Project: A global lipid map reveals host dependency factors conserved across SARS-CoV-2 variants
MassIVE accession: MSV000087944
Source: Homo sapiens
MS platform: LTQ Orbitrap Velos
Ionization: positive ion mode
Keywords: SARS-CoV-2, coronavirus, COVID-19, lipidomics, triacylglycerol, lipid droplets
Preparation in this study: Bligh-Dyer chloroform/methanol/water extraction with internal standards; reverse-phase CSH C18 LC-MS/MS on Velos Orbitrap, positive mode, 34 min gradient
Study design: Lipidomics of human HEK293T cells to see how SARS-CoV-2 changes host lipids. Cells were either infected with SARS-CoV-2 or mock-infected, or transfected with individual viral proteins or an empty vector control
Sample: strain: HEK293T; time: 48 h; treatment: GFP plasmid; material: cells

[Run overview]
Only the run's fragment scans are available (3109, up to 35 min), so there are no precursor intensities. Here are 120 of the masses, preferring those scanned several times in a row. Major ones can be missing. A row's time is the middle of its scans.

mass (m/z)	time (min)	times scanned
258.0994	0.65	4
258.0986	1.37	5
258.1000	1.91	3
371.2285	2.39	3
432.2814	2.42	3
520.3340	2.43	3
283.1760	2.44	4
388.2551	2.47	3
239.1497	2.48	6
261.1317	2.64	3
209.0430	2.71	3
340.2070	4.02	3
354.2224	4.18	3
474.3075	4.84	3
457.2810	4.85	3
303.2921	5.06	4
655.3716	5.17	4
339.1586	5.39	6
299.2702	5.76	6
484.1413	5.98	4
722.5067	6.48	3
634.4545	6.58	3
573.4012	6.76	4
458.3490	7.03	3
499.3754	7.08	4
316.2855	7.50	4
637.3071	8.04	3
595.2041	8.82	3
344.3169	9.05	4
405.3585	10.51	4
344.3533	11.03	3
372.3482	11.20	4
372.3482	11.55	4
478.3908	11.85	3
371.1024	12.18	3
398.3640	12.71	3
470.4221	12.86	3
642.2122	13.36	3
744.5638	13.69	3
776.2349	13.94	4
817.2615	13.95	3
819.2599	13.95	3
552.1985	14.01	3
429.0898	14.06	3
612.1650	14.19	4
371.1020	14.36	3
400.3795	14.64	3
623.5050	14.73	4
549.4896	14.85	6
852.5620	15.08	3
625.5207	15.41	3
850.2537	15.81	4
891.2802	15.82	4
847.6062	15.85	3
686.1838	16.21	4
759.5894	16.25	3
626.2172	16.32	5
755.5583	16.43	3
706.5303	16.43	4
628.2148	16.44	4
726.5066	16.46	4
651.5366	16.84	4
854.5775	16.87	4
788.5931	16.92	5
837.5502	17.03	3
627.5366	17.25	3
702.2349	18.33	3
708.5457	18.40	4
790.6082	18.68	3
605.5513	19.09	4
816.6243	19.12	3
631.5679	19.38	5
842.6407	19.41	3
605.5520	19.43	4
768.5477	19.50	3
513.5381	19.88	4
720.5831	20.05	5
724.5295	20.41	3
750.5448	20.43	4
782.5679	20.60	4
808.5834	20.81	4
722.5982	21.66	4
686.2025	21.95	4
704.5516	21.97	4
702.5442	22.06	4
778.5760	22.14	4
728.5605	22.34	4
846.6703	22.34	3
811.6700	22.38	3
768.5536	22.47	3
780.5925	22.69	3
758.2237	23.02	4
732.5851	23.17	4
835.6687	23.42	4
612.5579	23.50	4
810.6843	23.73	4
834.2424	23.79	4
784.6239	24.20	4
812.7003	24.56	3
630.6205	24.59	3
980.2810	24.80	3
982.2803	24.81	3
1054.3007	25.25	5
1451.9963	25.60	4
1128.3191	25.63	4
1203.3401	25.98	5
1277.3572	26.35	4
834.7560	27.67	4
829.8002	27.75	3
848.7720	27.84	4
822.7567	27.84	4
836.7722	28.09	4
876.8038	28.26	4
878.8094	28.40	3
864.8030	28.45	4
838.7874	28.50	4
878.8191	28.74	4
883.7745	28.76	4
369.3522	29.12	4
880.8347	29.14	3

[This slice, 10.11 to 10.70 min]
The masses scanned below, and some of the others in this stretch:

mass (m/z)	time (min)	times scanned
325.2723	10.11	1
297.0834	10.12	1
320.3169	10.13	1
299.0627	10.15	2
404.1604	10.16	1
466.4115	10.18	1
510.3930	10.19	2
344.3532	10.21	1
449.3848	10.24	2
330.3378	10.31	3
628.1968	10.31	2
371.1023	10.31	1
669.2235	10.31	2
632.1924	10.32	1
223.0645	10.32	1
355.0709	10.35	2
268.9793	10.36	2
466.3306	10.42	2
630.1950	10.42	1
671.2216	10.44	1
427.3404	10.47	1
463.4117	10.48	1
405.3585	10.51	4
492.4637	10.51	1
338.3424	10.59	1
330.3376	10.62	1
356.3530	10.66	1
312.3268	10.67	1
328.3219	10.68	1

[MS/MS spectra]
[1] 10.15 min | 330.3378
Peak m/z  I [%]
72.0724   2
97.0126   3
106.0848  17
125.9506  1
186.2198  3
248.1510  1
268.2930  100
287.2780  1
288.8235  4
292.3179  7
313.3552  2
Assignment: Ion formula probably C20H44NO2+. Some main peaks are unassigned, so the spectrum may be mixed.

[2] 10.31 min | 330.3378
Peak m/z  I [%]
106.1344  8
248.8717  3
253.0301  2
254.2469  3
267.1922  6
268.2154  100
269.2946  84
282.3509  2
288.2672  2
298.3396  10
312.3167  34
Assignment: Ion formula probably C20H44NO2+. Some main peaks are unassigned, so the spectrum may be mixed.

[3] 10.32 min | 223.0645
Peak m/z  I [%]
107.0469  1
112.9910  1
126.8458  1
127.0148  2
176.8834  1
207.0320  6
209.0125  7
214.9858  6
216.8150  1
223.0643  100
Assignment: Likely siloxane background ion. (p = 0.95)

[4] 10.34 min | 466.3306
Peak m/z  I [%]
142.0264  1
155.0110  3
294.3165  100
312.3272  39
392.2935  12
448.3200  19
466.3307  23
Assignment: Likely formula C23H48NO6P ([M+H]+, ion C23H49NO6P+). (p = 0.98). Likely class: Glycerophospholipids.
Peak assignments: 466.3307 C23H49NO6P+ (precursor); 448.3200 C23H47NO5P+ (loss of H2O); 392.2935 C20H43NO4P+ (loss of C3H6O2); 312.3272 C20H42NO+; 294.3165 C20H40N+

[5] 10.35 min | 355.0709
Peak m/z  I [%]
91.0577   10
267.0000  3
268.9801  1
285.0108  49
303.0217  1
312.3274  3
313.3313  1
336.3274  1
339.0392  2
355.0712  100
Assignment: Likely siloxane background ion. (p = 0.95)

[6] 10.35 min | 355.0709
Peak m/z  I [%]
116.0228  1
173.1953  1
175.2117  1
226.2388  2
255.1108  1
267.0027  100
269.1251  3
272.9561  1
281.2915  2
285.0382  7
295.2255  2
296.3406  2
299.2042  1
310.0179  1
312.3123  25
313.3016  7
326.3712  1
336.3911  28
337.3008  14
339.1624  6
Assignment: Likely siloxane background ion. This scan alone may not settle the call. (p = 0.93)

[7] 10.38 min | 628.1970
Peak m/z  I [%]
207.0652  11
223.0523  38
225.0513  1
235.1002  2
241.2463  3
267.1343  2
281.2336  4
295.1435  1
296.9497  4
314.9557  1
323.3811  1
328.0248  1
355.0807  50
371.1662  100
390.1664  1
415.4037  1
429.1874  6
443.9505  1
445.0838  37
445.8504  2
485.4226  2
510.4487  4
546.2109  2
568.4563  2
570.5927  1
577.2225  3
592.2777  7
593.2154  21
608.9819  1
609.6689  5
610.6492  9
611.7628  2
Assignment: Formula candidates: C30H34N3O10S+, score 0.10.

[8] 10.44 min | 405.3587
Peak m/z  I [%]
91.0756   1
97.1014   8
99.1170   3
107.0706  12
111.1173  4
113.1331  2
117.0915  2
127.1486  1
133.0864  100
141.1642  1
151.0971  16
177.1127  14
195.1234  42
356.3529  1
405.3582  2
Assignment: Likely formula C23H48O5 ([M+H]+, ion C23H49O5+). (p = 0.99). Likely class: Organooxygen compounds.
Peak assignments: 405.3582 C23H49O5+ (precursor); 195.1234 C8H19O5+; 151.0971 C6H15O4+; 107.0706 C4H11O3+; 97.1014 C7H13+

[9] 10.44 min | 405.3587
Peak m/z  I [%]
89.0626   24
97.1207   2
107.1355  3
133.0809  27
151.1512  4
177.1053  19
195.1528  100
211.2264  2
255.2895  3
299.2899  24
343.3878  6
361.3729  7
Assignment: Ion formula C23H49O5+; adduct and structure open. This scan alone may not settle the call. Some main peaks are unassigned, so the spectrum may be mixed.

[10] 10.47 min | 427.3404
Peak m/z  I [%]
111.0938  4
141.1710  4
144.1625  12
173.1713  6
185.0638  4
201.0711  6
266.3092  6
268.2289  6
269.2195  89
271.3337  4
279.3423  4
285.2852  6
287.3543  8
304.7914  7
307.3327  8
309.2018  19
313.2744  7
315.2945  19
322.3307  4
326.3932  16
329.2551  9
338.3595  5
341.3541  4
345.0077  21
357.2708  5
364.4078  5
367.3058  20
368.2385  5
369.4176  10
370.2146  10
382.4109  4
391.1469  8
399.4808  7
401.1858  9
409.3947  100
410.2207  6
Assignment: Comes out with scan 8, and the two masses fit one molecule, C23H48O5, as [M+H]+ there and [M+Na]+ here. The ion is then C23H48NaO5+.

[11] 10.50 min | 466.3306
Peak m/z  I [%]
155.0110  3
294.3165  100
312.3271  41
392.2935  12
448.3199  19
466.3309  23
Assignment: Likely formula C23H48NO6P ([M+H]+, ion C23H49NO6P+). (p = 0.98). Likely class: Glycerophospholipids.
Peak assignments: 466.3309 C23H49NO6P+ (precursor); 448.3199 C23H47NO5P+ (loss of H2O); 392.2935 C20H43NO4P+ (loss of C3H6O2); 312.3271 C20H42NO+; 294.3165 C20H40N+

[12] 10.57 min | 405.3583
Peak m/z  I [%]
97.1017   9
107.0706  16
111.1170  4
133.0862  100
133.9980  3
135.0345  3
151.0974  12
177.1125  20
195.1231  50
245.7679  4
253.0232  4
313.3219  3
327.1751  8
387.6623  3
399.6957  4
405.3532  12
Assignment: Likely formula C23H48O5 ([M+H]+, ion C23H49O5+). (p = 0.98). Likely class: Organooxygen compounds.
Peak assignments: 195.1231 C8H19O5+; 151.0974 C6H15O4+; 111.1170 C8H15+; 107.0706 C4H11O3+; 97.1017 C7H13+

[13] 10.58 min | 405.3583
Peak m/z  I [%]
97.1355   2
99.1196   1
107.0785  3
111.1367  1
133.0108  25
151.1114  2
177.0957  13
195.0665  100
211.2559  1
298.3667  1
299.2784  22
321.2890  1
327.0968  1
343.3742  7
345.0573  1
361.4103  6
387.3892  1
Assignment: Ion formula C23H49O5+; adduct and structure open. This scan alone may not settle the call.

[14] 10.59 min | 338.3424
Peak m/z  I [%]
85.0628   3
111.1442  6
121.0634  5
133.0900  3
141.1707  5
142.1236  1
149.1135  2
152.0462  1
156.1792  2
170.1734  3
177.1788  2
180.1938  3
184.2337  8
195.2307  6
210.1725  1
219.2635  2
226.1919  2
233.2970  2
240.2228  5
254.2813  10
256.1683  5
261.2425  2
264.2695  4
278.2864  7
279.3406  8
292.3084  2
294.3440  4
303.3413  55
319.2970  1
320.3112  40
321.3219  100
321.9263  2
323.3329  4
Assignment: Ion formula probably C22H44NO+. Some main peaks are unassigned, so the spectrum may be mixed.

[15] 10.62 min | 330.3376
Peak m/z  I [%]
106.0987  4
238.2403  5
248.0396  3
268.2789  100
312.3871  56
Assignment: Ion formula C20H44NO2+; adduct and structure open. Some main peaks are unassigned, so the spectrum may be mixed.

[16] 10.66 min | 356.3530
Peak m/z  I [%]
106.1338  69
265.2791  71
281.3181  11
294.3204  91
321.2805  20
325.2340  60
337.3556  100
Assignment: Ion formula probably C22H46NO2+. Some main peaks are unassigned, so the spectrum may be mixed.

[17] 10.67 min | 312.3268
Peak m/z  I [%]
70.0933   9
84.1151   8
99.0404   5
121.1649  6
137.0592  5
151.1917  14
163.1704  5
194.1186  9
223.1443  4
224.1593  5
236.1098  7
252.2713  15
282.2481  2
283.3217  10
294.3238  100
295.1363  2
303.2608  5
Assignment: Ion formula probably C20H42NO+. This scan alone may not settle the call. Some main peaks are unassigned, so the spectrum may be mixed.

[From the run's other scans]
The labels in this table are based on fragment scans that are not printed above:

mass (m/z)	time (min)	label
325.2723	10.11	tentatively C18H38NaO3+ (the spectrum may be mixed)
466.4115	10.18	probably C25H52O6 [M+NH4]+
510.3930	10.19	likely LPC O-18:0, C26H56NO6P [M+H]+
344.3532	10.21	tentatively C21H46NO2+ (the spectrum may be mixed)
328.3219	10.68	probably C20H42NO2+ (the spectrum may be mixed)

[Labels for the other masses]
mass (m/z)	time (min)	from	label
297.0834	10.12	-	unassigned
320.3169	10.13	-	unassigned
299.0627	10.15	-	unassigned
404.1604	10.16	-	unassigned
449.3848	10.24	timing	probably [M+H]+ of the molecule that gives 466.4115 (C25H52O6)
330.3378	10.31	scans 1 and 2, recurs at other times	tentatively C20H44NO2+ (the spectrum may be mixed) (perhaps background, or a peak's tail)
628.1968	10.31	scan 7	unassigned
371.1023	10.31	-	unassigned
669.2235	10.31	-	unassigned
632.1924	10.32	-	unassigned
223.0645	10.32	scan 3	probably a siloxane background ion
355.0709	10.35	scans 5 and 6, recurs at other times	probably a siloxane background ion (perhaps background, or a peak's tail)
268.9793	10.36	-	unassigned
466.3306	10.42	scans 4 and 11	probably C23H48NO6P [M+H]+
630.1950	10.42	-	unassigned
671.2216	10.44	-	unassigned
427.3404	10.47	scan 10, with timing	probably [M+Na]+ of the molecule that gives 405.3585 (C23H48O5)
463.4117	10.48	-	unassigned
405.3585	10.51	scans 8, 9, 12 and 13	probably C23H48O5 [M+H]+
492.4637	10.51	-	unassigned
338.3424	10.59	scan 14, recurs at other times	tentatively C22H44NO+ (the spectrum may be mixed) (perhaps background, or a peak's tail)
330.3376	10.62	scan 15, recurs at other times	probably C20H44NO2+ (the spectrum may be mixed) (perhaps background, or a peak's tail)
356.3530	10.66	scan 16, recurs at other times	tentatively C22H46NO2+ (the spectrum may be mixed) (perhaps background, or a peak's tail)
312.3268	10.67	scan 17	tentatively C20H42NO+ (the spectrum may be mixed)

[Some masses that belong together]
- At 10.18 min, 2 masses probably come from one molecule, C25H52O6: 466.4115 [M+NH4]+ and 449.3848 [M+H]+.
- At 10.51 min, 2 masses probably come from one molecule, C23H48O5: 405.3585 [M+H]+ and 427.3404 [M+Na]+.